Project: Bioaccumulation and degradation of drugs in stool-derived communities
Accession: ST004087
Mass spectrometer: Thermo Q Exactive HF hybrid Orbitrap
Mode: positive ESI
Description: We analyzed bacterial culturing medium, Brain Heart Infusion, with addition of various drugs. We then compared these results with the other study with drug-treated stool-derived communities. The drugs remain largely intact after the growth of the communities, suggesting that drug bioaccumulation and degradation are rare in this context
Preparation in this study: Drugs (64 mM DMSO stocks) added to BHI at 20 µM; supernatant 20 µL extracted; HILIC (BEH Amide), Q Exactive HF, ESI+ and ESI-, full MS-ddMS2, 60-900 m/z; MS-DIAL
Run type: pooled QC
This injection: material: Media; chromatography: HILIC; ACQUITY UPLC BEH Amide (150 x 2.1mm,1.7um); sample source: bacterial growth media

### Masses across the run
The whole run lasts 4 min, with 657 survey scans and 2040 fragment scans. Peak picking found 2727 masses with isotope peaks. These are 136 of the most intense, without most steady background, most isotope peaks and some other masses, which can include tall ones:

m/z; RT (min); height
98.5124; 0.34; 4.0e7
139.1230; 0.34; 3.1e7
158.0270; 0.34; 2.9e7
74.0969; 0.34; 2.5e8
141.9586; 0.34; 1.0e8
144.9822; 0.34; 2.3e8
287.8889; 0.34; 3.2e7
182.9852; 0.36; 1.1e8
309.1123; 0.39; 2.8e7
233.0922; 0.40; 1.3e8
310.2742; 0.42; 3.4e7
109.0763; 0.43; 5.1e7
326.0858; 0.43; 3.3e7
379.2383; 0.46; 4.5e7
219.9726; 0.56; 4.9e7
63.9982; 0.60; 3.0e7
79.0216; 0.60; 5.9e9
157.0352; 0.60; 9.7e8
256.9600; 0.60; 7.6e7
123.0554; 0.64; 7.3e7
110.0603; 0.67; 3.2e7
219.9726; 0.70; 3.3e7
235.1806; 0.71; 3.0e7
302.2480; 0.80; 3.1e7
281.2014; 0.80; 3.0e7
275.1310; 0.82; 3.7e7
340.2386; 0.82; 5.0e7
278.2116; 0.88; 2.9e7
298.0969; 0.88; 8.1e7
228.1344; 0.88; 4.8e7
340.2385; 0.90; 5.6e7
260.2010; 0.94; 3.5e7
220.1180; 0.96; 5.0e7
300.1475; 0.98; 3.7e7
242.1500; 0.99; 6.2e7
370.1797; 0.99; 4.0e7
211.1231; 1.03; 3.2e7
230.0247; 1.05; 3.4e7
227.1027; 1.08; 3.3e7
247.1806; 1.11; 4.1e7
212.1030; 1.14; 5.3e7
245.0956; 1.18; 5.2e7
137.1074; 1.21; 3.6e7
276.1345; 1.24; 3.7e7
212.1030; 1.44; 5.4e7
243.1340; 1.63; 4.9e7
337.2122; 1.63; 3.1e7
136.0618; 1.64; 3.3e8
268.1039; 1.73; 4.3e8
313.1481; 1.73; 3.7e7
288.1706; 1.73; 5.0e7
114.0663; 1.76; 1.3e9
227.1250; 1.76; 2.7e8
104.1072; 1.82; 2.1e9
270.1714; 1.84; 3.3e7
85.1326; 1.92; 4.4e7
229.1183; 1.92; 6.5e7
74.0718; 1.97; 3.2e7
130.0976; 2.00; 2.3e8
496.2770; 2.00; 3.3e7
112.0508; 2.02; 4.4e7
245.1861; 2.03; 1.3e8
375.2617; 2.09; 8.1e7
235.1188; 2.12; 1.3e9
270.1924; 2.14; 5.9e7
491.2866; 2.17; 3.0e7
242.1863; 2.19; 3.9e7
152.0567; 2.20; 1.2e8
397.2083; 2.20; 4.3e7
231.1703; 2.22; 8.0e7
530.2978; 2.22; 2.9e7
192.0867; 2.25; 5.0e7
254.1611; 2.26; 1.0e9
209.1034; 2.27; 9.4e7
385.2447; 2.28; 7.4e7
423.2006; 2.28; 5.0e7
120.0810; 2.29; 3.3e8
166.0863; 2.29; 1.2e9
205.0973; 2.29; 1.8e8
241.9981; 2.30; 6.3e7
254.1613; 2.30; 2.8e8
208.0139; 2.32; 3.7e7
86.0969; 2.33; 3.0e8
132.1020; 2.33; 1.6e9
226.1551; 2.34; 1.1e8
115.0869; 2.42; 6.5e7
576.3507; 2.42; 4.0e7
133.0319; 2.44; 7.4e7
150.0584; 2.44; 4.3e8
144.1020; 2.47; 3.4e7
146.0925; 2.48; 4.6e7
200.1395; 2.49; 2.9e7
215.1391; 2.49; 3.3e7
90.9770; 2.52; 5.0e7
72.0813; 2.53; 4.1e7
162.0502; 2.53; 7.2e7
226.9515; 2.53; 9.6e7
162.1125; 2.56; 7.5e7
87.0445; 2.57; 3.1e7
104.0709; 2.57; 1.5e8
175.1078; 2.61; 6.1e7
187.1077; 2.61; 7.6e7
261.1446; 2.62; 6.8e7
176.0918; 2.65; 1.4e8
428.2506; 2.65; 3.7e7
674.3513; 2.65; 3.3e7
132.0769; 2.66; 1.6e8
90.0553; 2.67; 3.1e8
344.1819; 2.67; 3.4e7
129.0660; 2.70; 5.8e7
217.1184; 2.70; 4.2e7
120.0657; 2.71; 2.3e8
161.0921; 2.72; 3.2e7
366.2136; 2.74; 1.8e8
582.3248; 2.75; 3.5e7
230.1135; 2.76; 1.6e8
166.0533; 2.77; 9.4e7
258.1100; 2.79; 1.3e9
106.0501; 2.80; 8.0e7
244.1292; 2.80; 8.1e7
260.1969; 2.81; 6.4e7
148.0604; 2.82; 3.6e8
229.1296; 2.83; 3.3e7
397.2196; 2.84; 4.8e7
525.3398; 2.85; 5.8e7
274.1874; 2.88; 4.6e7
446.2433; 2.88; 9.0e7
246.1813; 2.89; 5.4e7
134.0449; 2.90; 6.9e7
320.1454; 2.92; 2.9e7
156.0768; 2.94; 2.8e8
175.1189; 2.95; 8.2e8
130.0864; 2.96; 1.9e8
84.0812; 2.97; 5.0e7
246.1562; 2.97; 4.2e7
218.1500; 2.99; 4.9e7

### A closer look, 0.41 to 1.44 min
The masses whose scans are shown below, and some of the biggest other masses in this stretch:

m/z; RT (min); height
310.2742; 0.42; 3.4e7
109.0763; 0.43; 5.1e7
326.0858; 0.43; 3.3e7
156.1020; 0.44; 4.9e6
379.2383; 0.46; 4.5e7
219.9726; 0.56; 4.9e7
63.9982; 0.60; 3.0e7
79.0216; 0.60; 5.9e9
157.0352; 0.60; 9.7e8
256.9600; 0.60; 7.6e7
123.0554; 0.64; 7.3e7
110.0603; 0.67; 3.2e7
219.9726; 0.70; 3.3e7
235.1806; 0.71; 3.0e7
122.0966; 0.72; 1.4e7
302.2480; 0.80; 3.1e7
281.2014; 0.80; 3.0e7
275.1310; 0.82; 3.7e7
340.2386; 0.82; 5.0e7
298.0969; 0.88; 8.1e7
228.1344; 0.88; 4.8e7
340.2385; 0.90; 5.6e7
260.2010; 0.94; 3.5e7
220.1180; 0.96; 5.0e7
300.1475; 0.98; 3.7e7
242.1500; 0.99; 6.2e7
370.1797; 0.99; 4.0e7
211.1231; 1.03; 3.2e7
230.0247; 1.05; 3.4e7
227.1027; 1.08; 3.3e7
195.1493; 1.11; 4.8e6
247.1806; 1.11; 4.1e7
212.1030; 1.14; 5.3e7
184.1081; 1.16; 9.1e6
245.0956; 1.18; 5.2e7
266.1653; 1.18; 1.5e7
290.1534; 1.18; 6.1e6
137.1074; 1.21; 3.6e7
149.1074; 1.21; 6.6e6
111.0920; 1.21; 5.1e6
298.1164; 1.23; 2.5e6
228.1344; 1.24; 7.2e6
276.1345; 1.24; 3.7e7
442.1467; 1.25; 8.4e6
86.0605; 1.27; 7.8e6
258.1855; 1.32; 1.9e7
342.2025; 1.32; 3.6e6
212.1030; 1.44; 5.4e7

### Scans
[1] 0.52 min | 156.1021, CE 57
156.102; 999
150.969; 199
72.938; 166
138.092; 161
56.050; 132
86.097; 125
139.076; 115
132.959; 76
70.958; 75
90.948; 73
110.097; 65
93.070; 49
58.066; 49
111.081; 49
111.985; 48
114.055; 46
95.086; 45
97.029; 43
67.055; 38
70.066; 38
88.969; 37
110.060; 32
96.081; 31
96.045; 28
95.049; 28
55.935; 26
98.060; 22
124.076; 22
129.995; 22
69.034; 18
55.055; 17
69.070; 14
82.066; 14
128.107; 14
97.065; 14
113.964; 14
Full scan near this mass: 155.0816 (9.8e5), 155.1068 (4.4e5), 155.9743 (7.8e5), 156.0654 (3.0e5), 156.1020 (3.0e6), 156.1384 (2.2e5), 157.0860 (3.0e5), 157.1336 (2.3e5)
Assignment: Best ion formula, uncertain: C8H14NO2+. Confidence 0.86.
Peak assignments:
  55.055 C4H7+
  56.050 C3H6N+
  58.066 C3H8N+
  67.055 C5H7+
  69.034 C4H5O+
  69.070 C5H9+
  70.066 C4H8N+
  82.066 C5H8N+
  86.097 C5H12N+
  93.070 C7H9+
  95.049 C6H7O+
  95.086 C7H11+
  96.045 C5H6NO+
  96.081 C6H10N+
  97.029 C5H5O2+
  97.065 C6H9O+
  98.060 C5H8NO+
  110.060 C6H8NO+
  110.097 C7H12N+
  111.081 C7H11O+
  114.055 C5H8NO2+
  124.076 C7H10NO+
  128.107 C7H14NO+
  138.092 C8H12NO+
  139.076 C8H11O2+
  156.102 precursor

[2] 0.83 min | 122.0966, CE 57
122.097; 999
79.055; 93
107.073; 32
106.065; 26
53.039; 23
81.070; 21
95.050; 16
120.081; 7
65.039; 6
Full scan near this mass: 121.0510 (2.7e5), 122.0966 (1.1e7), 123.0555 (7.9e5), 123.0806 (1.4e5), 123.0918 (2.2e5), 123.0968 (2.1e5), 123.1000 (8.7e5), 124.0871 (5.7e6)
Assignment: [M+H]+ of C8H11N; best candidate, uncertain: 2,4,6-Trimethylpyridine, Cc1cc(C)nc(C)c1. Confidence 0.51.
Peak assignments:
  53.039 C4H5+
  65.039 C5H5+
  79.055 C6H7+
  81.070 C6H9+
  106.065 C7H8N+
  107.073 C7H9N+•
  122.097 precursor
Chance of each structure for C8H11N [M+H]+:
  2,4,6-Trimethylpyridine, Cc1cc(C)nc(C)c1, p=0.51
  2,3,6-trimethylpyridine, Cc1ccc(C)c(C)n1, p=0.06
  something else, p=0.43

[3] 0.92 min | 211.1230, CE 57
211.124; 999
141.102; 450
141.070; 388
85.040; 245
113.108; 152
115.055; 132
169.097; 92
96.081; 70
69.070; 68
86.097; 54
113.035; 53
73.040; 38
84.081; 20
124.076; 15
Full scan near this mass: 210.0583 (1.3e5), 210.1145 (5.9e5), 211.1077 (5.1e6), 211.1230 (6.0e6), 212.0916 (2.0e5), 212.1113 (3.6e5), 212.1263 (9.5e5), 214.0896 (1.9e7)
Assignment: The ion is C14H15N2+.

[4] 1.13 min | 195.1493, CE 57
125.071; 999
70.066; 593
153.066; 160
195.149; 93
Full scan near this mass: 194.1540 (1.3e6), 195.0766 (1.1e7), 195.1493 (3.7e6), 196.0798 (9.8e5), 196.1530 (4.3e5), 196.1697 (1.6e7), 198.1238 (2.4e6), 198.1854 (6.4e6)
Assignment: The ion is C11H19N2O+. Confidence 0.98.
Peak assignments:
  70.066 C4H8N+
  125.071 C6H9N2O+
  195.149 precursor

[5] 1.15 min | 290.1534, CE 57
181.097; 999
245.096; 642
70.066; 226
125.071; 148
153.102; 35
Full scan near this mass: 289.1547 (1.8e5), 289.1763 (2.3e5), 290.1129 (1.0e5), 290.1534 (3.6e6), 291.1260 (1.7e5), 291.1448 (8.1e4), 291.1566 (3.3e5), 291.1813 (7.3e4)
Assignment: Best ion formula, uncertain: C12H24N3O3S+. Confidence 0.62.
Peak assignments:
  70.066 C4H8N+
  125.071 C6H9N2O+
  181.097 C9H13N2O2+
  245.096 C10H17N2O3S+

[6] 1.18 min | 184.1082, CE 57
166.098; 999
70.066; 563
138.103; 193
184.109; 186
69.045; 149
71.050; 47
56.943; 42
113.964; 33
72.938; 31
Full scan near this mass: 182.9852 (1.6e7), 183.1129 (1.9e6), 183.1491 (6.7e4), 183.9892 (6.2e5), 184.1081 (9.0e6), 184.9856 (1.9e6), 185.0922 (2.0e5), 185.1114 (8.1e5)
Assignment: The ion is C8H14N3O2+. Confidence 0.99.
Peak assignments:
  69.045 C3H5N2+
  70.066 C4H8N+
  138.103 C7H12N3+
  166.098 C8H12N3O+
  184.109 precursor

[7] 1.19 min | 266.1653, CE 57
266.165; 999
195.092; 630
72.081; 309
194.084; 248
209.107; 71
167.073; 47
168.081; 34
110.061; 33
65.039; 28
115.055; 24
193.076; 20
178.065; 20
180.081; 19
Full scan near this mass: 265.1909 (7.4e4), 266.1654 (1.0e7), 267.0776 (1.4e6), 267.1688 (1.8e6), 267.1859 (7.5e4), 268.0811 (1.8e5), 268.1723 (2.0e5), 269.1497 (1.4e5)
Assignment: [M+H]+, C17H19N3, CN1CCN2c3ncccc3Cc3ccccc3C2C1, Mirtazapine [level 2].
Peak assignments:
  65.039 C5H5+
  72.081 C4H10N+
  115.055 C9H7+
  168.081 C12H10N+
  178.065 C13H8N+
  180.081 C13H10N+
  194.084 C13H10N2+•
  195.092 C13H11N2+
  209.107 C14H13N2+
  266.165 precursor

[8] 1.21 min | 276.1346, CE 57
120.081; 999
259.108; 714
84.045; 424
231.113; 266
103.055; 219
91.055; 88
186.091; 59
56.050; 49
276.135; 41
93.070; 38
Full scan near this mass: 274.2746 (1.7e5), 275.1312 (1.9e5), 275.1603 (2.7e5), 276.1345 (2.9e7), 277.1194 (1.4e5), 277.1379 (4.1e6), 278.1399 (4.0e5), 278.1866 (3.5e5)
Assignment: The ion is C14H18N3O3+. Confidence 1.00. Likely class: Carboxylic acids and derivatives.
Peak assignments:
  56.050 C3H6N+
  84.045 C4H6NO+
  91.055 C7H7+
  103.055 C8H7+
  120.081 C8H10N+
  186.091 C12H12NO+
  231.113 C13H15N2O2+
  259.108 C14H15N2O3+
  276.135 precursor

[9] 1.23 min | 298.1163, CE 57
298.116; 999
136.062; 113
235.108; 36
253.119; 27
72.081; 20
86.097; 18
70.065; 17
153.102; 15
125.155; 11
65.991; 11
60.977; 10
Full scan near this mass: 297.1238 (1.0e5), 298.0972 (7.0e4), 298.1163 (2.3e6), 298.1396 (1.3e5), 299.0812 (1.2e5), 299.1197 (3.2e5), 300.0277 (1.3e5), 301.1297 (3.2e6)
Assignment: The ion is C14H17N3NaO3+. Confidence 0.98. Likely class: Carboxylic acids and derivatives. This ion alone may not settle the call.
Peak assignments:
  70.065 C4H8N+
  72.081 C4H10N+
  86.097 C5H12N+
  153.102 C8H13N2O+
  235.108 C12H15N2O3+
  253.119 C13H16N3NaO+•
  298.116 precursor

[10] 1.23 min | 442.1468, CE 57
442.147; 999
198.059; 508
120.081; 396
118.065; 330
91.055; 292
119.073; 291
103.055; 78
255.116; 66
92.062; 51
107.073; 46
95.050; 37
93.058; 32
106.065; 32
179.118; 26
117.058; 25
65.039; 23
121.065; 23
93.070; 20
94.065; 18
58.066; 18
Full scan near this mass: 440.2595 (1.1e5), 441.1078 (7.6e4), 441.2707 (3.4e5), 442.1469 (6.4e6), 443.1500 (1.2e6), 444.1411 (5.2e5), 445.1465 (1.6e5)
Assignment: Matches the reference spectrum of Dofetilide. Formula C19H27N3O5S2, ion [M+H]+, structure CN(CCOc1ccc(NS(C)(=O)=O)cc1)CCc1ccc(NS(C)(=O)=O)cc1.
Peak assignments:
  58.066 C3H8N+
  65.039 C5H5+
  91.055 C7H7+ benzyl/tropylium
  92.062 C7H8+•
  93.070 C7H9+
  94.065 C6H8N+
  95.050 C6H7O+
  103.055 C8H7+
  106.065 C7H8N+
  118.065 C8H8N+
  119.073 C8H9N+•
  120.081 C8H10N+
  121.065 C8H9O+
  179.118 C10H15N2O+
  198.059 C9H12NO2S+
  255.116 C12H19N2O2S+
  442.147 precursor

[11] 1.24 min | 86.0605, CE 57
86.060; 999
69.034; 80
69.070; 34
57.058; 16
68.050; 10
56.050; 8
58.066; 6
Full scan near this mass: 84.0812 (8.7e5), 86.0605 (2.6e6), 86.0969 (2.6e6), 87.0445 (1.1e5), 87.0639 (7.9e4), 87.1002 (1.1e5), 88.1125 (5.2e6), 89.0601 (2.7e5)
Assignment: Likely formula C4H7NO ([M+H]+, ion C4H8NO+). Confidence 0.93.
Peak assignments:
  56.050 C3H6N+
  58.066 C3H8N+
  68.050 C4H6N+
  69.034 C4H5O+
  86.060 precursor
Chance of each structure:
  2-Pyrrolidinone, OC1=NCCC1 as [M+H]+, p=0.12
  gamma-Aminobutyric acid, NCCCC(=O)O as [M+H-H2O]+, p=0.04
  something else, p=0.84

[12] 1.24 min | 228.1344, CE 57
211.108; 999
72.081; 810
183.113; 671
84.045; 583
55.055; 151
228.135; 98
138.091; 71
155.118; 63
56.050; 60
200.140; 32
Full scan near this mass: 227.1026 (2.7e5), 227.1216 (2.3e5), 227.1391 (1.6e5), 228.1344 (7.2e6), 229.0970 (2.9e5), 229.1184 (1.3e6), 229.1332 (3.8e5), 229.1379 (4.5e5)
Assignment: Likely formula C10H17N3O3 ([M+H]+, ion C10H18N3O3+). Confidence 0.93.
Peak assignments:
  55.055 C4H7+
  56.050 C3H6N+
  72.081 C4H10N+
  84.045 C4H6NO+
  138.091 C8H12NO+
  155.118 C8H15N2O+
  183.113 C9H15N2O2+
  211.108 C10H15N2O3+
  228.135 precursor
Chance of each structure for C10H17N3O3 [M+H]+:
  CC(C)C1NC(=O)C(CCC(N)=O)NC1=O (in silico), p=0.19
  something else, p=0.81

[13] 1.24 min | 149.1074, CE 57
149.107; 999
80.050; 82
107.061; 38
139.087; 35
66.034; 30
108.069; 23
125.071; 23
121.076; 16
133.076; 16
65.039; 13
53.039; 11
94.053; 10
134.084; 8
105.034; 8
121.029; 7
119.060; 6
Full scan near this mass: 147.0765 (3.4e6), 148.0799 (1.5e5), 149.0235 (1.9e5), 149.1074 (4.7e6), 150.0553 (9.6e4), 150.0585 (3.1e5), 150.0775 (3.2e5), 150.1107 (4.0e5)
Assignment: The ion is C9H13N2+. Confidence 0.96.
Peak assignments:
  53.039 C4H5+
  65.039 C5H5+
  66.034 C4H4N+
  80.050 C5H6N+
  94.053 C5H6N2+•
  107.061 C6H7N2+
  108.069 C6H8N2+•
  119.060 C7H7N2+
  121.076 C7H9N2+
  133.076 C8H9N2+
  149.107 precursor

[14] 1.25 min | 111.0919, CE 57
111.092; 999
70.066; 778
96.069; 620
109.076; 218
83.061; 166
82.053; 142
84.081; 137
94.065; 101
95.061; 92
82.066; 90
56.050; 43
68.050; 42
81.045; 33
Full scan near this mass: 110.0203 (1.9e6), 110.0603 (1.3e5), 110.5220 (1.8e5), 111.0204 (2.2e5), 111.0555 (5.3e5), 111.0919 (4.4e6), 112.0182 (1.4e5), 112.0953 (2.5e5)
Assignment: The ion is C6H11N2+. Confidence 1.00.
Peak assignments:
  56.050 C3H6N+
  68.050 C4H6N+
  70.066 C4H8N+
  81.045 C4H5N2+
  82.066 C5H8N+
  83.061 C4H7N2+
  84.081 C5H10N+
  94.065 C6H8N+
  95.061 C5H7N2+
  111.092 precursor

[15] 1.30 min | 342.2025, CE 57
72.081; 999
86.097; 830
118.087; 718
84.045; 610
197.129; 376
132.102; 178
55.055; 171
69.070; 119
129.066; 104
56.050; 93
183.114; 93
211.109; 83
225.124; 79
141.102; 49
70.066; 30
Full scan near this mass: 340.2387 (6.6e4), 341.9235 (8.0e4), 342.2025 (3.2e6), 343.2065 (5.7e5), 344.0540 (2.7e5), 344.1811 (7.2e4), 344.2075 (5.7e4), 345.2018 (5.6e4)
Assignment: The ion is C16H28N3O5+. Confidence 1.00. Likely class: Polypeptides.
Peak assignments:
  55.055 C4H7+
  56.050 C3H6N+
  69.070 C5H9+
  72.081 C4H10N+
  84.045 C4H6NO+
  86.097 C5H12N+
  118.087 C5H12NO2+
  129.066 C5H9N2O2+
  132.102 C6H14NO2+
  141.102 C7H13N2O+
  183.114 C9H15N2O2+
  197.129 C10H17N2O2+
  211.109 C10H15N2O3+
  225.124 C11H17N2O3+
Chance of each structure:
  Glu-Ile-Val, CCC(C)C(NC(=O)C(N)CCC(=O)O)C(=O)NC(C(=O)O)C(C)C as [M+H-H2O]+, p=0.11
  CCC(C)C(NC(=O)C1CCC(=O)N1)C(=O)NC(C(=O)O)C(C)C as [M+H]+ (in silico), p=0.09
  something else, p=0.80

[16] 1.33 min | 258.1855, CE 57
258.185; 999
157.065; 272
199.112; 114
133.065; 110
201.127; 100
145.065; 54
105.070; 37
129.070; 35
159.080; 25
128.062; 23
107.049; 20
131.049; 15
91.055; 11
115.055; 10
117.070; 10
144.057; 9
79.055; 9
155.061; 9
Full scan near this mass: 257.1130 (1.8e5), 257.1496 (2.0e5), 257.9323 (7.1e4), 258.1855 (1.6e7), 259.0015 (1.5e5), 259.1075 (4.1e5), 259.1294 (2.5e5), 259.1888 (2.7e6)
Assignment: Putatively Dextrorphan (C17H23NO, [M+H]+): CN1CCC23CCCCC2C1Cc1ccc(O)cc13.
Peak assignments:
  105.070 C8H9+
  107.049 C7H7O+ hydroxybenzyl
  115.055 C9H7+
  117.070 C9H9+
  129.070 C10H9+
  131.049 C9H7O+
  133.065 C9H9O+
  145.065 C10H9O+
  157.065 C11H9O+
  159.080 C11H11O+
  199.112 C14H15O+
  201.127 C14H17O+
  258.185 precursor

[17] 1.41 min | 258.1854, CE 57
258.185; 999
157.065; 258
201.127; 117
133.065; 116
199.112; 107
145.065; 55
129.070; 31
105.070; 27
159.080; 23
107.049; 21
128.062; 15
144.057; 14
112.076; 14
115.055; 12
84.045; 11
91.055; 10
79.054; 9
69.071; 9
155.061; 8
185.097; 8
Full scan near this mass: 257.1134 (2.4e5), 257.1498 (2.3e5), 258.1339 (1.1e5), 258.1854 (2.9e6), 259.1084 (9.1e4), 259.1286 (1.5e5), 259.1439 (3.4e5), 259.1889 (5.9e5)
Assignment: Neutral formula C17H23NO ([M+H]+); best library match Dextrorphan, SMILES CN1CCC23CCCCC2C1Cc1ccc(O)cc13.
Peak assignments:
  69.071 C5H9+
  105.070 C8H9+
  107.049 C7H7O+ hydroxybenzyl
  115.055 C9H7+
  129.070 C10H9+
  133.065 C9H9O+
  145.065 C10H9O+
  157.065 C11H9O+
  159.080 C11H11O+
  185.097 C13H13O+
  199.112 C14H15O+
  201.127 C14H17O+
  258.185 precursor

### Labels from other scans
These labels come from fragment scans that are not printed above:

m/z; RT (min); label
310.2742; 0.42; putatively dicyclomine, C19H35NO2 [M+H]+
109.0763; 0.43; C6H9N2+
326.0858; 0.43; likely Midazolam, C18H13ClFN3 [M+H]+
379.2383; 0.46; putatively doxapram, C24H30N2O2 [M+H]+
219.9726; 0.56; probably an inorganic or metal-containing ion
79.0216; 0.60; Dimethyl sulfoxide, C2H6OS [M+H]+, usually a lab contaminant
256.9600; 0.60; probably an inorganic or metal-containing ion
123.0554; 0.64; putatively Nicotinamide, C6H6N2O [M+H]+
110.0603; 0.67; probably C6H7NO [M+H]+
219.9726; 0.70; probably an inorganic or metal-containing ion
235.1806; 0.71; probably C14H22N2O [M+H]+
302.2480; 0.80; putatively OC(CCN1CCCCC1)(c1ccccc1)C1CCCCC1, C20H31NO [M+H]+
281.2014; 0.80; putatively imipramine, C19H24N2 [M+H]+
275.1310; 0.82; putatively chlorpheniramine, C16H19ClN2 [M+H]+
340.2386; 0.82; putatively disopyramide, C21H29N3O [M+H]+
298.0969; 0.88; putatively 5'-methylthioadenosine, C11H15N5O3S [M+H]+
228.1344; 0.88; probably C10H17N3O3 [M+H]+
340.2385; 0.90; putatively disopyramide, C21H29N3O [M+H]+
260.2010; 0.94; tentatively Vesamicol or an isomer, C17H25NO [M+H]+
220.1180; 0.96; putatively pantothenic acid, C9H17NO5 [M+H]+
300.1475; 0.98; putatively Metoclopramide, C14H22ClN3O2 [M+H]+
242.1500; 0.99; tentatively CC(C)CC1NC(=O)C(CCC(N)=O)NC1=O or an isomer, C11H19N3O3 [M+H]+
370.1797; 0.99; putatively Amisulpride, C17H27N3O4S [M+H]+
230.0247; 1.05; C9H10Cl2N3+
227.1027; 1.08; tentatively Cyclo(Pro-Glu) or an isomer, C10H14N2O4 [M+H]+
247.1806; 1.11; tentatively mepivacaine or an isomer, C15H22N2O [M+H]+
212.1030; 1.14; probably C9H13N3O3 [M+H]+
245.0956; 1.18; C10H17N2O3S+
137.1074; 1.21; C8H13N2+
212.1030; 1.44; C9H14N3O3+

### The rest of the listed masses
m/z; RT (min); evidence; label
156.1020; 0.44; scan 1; tentatively C8H14NO2+
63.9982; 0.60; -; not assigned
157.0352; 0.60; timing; probably [2M+H]+ of the molecule that gives 79.0216 (Dimethyl sulfoxide), usually a lab contaminant
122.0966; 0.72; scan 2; tentatively 2,4,6-Trimethylpyridine, C8H11N [M+H]+, usually a lab contaminant
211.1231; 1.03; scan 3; probably C14H15N2+
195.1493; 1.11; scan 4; C11H19N2O+
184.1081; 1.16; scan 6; C8H14N3O2+
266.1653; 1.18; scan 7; putatively Mirtazapine, C17H19N3 [M+H]+
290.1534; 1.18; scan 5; tentatively C12H24N3O3S+
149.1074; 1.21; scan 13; C9H13N2+
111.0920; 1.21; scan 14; C6H11N2+
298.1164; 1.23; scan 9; probably C14H17N3NaO3+
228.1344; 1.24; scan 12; probably C10H17N3O3 [M+H]+
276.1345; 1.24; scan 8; C14H18N3O3+
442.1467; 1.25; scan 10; putatively Dofetilide, C19H27N3O5S2 [M+H]+
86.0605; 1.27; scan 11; probably C4H7NO [M+H]+
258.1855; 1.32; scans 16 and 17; putatively Dextrorphan, C17H23NO [M+H]+
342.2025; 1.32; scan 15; C16H28N3O5+

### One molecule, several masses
- At 0.60 min, 2 masses probably come from one molecule, Dimethyl sulfoxide (C2H6OS), usually a lab contaminant: 79.0216 [M+H]+ and 157.0352 [2M+H]+.